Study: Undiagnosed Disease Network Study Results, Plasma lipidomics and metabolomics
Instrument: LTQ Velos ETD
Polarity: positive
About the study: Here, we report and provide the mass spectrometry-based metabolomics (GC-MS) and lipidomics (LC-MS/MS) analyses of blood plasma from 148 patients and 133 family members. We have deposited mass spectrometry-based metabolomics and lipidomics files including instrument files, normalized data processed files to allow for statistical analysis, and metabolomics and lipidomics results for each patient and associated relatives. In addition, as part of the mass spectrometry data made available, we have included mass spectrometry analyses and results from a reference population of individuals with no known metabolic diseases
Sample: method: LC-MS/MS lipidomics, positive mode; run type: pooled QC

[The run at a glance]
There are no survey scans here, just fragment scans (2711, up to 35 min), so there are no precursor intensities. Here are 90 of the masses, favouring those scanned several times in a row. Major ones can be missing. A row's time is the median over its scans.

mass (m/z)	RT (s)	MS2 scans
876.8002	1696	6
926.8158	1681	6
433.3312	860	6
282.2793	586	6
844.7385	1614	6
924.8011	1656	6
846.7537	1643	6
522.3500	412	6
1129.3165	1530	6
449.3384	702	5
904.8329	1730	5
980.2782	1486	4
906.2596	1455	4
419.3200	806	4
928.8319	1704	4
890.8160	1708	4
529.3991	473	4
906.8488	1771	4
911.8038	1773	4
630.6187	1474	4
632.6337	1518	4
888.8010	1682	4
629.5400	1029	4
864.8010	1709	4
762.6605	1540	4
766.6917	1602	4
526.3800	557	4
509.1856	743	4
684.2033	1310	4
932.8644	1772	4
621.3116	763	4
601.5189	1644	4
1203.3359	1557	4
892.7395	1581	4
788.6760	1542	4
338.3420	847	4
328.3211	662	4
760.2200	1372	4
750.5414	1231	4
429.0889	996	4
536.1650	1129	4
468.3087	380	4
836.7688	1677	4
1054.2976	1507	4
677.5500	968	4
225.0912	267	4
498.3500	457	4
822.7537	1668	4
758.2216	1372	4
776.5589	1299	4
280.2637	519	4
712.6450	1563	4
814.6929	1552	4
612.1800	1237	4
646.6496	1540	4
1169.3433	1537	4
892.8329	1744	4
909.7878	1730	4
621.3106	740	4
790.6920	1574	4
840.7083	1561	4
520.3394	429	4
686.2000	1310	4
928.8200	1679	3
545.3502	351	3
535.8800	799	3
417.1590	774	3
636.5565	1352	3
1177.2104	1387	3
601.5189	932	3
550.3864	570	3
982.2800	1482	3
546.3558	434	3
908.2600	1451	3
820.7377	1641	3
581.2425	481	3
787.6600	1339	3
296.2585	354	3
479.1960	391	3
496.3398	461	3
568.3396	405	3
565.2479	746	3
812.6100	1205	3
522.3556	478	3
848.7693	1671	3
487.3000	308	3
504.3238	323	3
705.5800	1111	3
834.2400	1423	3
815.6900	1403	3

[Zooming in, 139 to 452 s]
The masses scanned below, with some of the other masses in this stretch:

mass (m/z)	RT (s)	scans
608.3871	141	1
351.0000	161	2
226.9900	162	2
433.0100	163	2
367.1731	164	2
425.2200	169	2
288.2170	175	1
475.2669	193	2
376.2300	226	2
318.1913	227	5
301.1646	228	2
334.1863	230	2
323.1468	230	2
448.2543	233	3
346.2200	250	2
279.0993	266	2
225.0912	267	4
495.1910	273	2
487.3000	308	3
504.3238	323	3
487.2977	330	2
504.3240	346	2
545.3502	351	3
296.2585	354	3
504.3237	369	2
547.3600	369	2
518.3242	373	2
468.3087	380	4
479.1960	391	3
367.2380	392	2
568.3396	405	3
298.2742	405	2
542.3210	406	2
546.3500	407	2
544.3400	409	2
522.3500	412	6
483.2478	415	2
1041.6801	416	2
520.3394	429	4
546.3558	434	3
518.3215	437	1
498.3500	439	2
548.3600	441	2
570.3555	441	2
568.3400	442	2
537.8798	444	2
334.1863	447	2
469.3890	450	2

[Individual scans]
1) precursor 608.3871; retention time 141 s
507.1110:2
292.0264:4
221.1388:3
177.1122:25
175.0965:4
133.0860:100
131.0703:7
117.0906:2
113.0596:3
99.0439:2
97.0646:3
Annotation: HO-PEG13-OH, OCCOCCOCCOCCOCCOCCOCCOCCOCCOCCOCCOCCOCCO; C26H54O14, [M+NH4]+. No standard was run. Class: Organooxygen compounds.
Peaks: 131.0703: C6H11O3+; 133.0860: C6H13O3+ (piece *CCOCCOCCO); 175.0965: C8H15O4+; 177.1122: C8H17O4+ (piece *CCOCCOCCOCCO)
Structure candidates for C26H54O14 [M+NH4]+, most likely first: HO-PEG13-OH, OCCOCCOCCOCCOCCOCCOCCOCCOCCOCCOCCOCCOCCO: 92%; not listed: 8%

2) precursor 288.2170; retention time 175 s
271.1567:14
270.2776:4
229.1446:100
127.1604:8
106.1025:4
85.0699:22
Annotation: Composition C15H30NO4+; not identified further.
Peaks: 229.1446: C12H21O4+ (loss of C3H9N)

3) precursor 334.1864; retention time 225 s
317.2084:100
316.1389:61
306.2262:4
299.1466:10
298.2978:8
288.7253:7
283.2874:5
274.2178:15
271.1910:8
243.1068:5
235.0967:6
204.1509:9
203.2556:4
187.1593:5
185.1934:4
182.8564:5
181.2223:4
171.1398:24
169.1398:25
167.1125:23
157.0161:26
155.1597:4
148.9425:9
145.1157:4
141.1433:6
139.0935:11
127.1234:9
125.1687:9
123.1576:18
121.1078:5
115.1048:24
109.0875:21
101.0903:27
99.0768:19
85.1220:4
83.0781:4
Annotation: Composition C15H28NO7+; not identified further. A better scan would help confirm this.

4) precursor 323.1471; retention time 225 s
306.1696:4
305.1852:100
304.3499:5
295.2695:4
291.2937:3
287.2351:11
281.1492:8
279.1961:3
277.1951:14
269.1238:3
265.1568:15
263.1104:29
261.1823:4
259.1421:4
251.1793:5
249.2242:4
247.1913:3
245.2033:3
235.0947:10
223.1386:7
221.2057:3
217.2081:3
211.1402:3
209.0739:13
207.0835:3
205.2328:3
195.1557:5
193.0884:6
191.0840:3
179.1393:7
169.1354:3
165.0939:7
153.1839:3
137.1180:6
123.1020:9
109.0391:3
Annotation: Best ion formula, uncertain: C15H24NaO6+. Another ion of the same compound would help confirm this.

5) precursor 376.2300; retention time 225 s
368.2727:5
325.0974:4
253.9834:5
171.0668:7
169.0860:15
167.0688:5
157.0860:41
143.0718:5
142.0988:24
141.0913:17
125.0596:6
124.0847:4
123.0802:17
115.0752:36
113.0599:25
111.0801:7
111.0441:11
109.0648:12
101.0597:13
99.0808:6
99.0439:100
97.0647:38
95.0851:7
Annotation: Formula candidates: C16H35NNaO7+ 0.77. The first would be C16H35NO7 as [M+Na]+. Assuming C16H35NNaO7+: fragments: 169.0860 C9H13O3+, 157.0860 C8H13O3+, 141.0913 C8H13O2+, 125.0596 C7H9O2+, 123.0802 C8H11O+, 115.0752 C6H11O2+, 113.0599 C6H9O2+, 111.0801 C7H11O+, 111.0441 C6H7O2+, 109.0648 C7H9O+, 101.0597 C5H9O2+, 99.0808 C6H11O+, 99.0439 C5H7O2+, 97.0647 C6H9O+, 95.0851 C7H11+.

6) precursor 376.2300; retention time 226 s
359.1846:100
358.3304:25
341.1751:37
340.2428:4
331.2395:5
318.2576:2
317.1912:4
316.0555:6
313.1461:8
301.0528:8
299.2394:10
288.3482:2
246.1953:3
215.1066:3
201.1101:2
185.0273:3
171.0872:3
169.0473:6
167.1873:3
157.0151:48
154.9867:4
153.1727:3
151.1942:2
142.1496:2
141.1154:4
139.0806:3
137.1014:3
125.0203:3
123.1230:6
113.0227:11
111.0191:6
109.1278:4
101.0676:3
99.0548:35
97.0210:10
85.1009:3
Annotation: Low-mass fragments fit 113.0227 C5H5O3+, 111.0191 C4H3N2O2+, 99.0548 C4H7N2O+.

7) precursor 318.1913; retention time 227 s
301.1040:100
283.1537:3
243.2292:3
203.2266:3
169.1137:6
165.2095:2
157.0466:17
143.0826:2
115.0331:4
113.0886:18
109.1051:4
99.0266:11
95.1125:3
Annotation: Best ion formula, uncertain: C15H28NO6+. A better scan would help confirm this. Some main peaks are unassigned, so the spectrum may be mixed.

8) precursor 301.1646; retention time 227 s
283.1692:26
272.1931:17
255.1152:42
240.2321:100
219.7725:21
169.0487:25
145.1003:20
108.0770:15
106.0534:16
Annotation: Best ion formula, uncertain: C15H25O6+. Another ion of the same compound would help confirm this.

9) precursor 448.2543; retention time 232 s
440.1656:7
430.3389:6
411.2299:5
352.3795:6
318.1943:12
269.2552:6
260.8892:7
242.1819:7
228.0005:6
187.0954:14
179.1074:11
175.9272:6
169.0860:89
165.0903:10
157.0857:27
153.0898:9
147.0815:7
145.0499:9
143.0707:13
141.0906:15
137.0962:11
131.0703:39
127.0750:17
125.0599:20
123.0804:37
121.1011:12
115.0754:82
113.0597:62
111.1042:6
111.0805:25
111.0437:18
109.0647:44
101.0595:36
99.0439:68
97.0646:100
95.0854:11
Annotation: Best ion formula, uncertain: C21H38NO9+.
Peaks: 95.0854: C7H11+; 97.0646: C6H9O+; 99.0439: C5H7O2+; 101.0595: C5H9O2+; 109.0647: C7H9O+; 111.0437: C6H7O2+; 111.0805: C7H11O+; 113.0597: C6H9O2+; 115.0754: C6H11O2+; 121.1011: C9H13+; 123.0804: C8H11O+; 125.0599: C7H9O2+; 127.0750: C7H11O2+; 131.0703: C6H11O3+; 137.0962: C9H13O+; 141.0906: C8H13O2+; 143.0707: C7H11O3+; 145.0499: C6H9O4+; 147.0815: C10H11O+; 157.0857: C8H13O3+; 165.0903: C10H13O2+; 169.0860: C9H13O3+; 179.1074: C11H15O2+

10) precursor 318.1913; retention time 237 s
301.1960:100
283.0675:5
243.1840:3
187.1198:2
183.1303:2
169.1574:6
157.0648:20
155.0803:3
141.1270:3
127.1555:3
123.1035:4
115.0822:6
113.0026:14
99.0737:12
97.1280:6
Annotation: Composition C15H28NO6+; not identified further. A better scan would help confirm this. Some main peaks are unassigned, so the spectrum may be mixed.

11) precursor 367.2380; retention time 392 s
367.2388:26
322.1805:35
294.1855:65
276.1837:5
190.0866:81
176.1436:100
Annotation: [M+H]+, C23H30N2O2, CCC(Cc1ccccc1)(C(=O)c1ccc(N2CCOCC2)cc1)N(C)C, 2-Benzyl-2-dimethylamino-1-(4-morpholinophenyl)-1-butanone [level 2].
Peaks: 176.1436: C12H18N+ (piece *C(CC)(Cc1ccccc1)N(C)C); 190.0866: C11H12NO2+ (piece *C(=O)c1ccc(N2CCOCC2)cc1); 294.1855: C20H24NO+ (loss of C3H7NO); 322.1805: C21H24NO2+ (loss of C2H7N); 367.2388: precursor

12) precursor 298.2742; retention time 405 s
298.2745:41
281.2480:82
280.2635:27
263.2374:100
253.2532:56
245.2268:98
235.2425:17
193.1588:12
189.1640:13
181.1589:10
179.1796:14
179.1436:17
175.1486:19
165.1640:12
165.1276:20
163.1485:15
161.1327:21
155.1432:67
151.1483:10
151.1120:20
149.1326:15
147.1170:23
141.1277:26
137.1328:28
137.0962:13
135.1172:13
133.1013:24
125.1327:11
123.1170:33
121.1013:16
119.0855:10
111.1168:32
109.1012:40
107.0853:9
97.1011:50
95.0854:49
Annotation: Composition C18H36NO2+; not identified further. Class: Fatty Acyls.
Peaks: 95.0854: C7H11+; 97.1011: C7H13+; 107.0853: C8H11+; 109.1012: C8H13+; 111.1168: C8H15+; 119.0855: C9H11+; 121.1013: C9H13+; 123.1170: C9H15+; 125.1327: C9H17+; 133.1013: C10H13+; 135.1172: C10H15+; 137.0962: C9H13O+; 137.1328: C10H17+; 141.1277: C9H17O+; 147.1170: C11H15+; 149.1326: C11H17+; 151.1120: C10H15O+; 151.1483: C11H19+; 155.1432: C10H19O+; 161.1327: C12H17+; 163.1485: C12H19+; 165.1640: C12H21+; 179.1796: C13H23+; 181.1589: C12H21O+; 235.2425: C17H31+ (loss of CH5NO2); 245.2268: C18H29+ (loss of 2 H2O + NH3); 253.2532: C17H33O+ (loss of CH3NO); 263.2374: C18H31O+ (loss of H2O + NH3); 280.2635: C18H34NO+ (loss of H2O); 281.2480: C18H33O2+ (loss of NH3); 298.2745: precursor
Structure candidates for C18H35NO2 [M+H]+, most likely first: CCCCCCCCCC(=O)CCCCCCCC(N)=O (in silico): 13%; 10-oxooctadecanamide, CCCCCCCCC(=O)CCCCCCCCC(N)=O: 3%; not listed: 84%

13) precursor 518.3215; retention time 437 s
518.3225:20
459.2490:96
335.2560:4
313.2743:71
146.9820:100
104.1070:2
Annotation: A weak lead: LPC 16:0, C24H50NO7P, [M+Na]+.
Peaks: 146.9820: C2H5NaO4P+; 313.2743: C19H37O3+; 459.2490: C21H41NaO7P+ (loss of C3H9N); 518.3225: precursor

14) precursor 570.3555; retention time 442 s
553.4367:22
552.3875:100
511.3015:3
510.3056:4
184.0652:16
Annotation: Composition C30H53NO7P+; not identified further. A better scan would help confirm this. Some main peaks are unassigned, so the spectrum may be mixed.

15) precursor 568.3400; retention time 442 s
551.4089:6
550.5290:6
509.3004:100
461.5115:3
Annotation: Likely formula C28H52NO7P ([M+Na]+, ion C28H52NNaO7P+). A better scan would help confirm this.

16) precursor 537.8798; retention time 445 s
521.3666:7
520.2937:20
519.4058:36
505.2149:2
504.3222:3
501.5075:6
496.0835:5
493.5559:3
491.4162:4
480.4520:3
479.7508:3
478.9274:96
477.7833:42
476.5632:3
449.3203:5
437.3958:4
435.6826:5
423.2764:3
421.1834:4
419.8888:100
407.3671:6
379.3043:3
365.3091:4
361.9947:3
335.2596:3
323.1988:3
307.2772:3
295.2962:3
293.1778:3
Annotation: Likely inorganic or metal-containing ion. A better scan would help confirm this.

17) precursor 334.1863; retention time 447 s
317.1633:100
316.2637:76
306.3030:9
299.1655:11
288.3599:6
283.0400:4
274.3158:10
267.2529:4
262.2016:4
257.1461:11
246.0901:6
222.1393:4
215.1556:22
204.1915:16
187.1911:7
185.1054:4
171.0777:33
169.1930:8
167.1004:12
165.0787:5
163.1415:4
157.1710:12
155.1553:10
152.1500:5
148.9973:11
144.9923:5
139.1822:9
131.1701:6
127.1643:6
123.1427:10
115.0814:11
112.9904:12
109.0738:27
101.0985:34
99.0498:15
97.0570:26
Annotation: Composition C15H28NO7+; not identified further. A better scan would help confirm this.

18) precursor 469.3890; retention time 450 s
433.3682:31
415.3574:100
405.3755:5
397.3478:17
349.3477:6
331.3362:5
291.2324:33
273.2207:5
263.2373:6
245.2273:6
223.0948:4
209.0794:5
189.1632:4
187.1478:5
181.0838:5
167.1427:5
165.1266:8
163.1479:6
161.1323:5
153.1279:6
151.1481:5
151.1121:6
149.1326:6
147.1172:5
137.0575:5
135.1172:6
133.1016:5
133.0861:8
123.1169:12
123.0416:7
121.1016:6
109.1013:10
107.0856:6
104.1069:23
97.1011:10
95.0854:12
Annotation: Best ion formula, uncertain: C28H53O5+.
Peaks: 95.0854: C7H11+; 97.1011: C7H13+; 107.0856: C8H11+; 109.1013: C8H13+; 121.1016: C9H13+; 123.1169: C9H15+; 133.1016: C10H13+; 135.1172: C10H15+; 147.1172: C11H15+; 149.1326: C11H17+; 151.1121: C10H15O+; 151.1481: C11H19+; 153.1279: C10H17O+; 161.1323: C12H17+; 163.1479: C12H19+; 165.1266: C11H17O+; 167.1427: C11H19O+; 187.1478: C14H19+; 189.1632: C14H21+; 245.2273: C18H29+; 263.2373: C18H31O+; 331.3362: C24H43+; 349.3477: C24H45O+; 397.3478: C28H45O+; 415.3574: C28H47O2+ (loss of 3 H2O); 433.3682: C28H49O3+ (loss of 2 H2O)

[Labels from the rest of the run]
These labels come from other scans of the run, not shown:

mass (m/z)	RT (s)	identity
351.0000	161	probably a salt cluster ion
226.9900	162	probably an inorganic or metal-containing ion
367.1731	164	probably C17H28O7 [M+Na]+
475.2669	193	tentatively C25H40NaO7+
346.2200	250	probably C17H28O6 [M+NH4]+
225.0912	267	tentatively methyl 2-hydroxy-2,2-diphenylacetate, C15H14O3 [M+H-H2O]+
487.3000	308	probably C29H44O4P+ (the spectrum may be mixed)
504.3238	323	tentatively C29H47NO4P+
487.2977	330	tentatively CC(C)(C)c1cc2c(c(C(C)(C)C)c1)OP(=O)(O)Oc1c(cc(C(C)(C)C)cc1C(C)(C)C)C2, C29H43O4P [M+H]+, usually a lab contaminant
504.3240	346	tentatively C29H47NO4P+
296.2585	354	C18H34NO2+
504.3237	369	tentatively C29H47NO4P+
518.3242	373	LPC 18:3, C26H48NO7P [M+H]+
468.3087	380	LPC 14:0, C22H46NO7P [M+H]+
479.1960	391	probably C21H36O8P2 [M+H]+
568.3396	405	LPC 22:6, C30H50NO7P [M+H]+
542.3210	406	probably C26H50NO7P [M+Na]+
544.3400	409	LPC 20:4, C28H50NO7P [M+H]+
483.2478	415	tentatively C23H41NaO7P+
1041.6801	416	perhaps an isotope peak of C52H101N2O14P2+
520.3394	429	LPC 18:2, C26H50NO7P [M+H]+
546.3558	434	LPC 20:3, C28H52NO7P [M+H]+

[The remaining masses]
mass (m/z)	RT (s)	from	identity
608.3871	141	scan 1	HO-PEG13-OH, C26H54O14 [M+NH4]+, usually a lab contaminant
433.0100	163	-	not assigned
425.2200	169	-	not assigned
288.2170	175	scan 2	C15H30NO4+
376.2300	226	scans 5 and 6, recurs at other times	not assigned (perhaps background, or a peak's tail)
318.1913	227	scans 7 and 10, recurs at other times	tentatively C15H28NO6+ (the spectrum may be mixed) (perhaps background, or a peak's tail)
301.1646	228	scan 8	tentatively C15H25O6+
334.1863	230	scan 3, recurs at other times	probably C15H28NO7+ (perhaps background, or a peak's tail)
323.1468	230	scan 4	tentatively C15H24NaO6+
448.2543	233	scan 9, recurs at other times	tentatively C21H38NO9+ (perhaps background, or a peak's tail)
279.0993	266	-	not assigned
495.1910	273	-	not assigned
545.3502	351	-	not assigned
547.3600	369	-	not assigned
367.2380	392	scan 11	putatively 2-Benzyl-2-dimethylamino-1-(4-morpholinophenyl)-1-butanone, C23H30N2O2 [M+H]+, usually a lab contaminant
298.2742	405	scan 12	C18H36NO2+
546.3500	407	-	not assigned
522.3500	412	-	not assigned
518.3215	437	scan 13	tentatively LPC 16:0, C24H50NO7P [M+Na]+
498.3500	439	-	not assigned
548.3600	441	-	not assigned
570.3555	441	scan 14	probably C30H53NO7P+ (the spectrum may be mixed)
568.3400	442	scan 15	probably C28H52NO7P [M+Na]+
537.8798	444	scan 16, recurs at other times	probably an inorganic or metal-containing ion (perhaps background, or a peak's tail)
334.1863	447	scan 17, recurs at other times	probably C15H28NO7+ (perhaps background, or a peak's tail)
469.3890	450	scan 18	tentatively C28H53O5+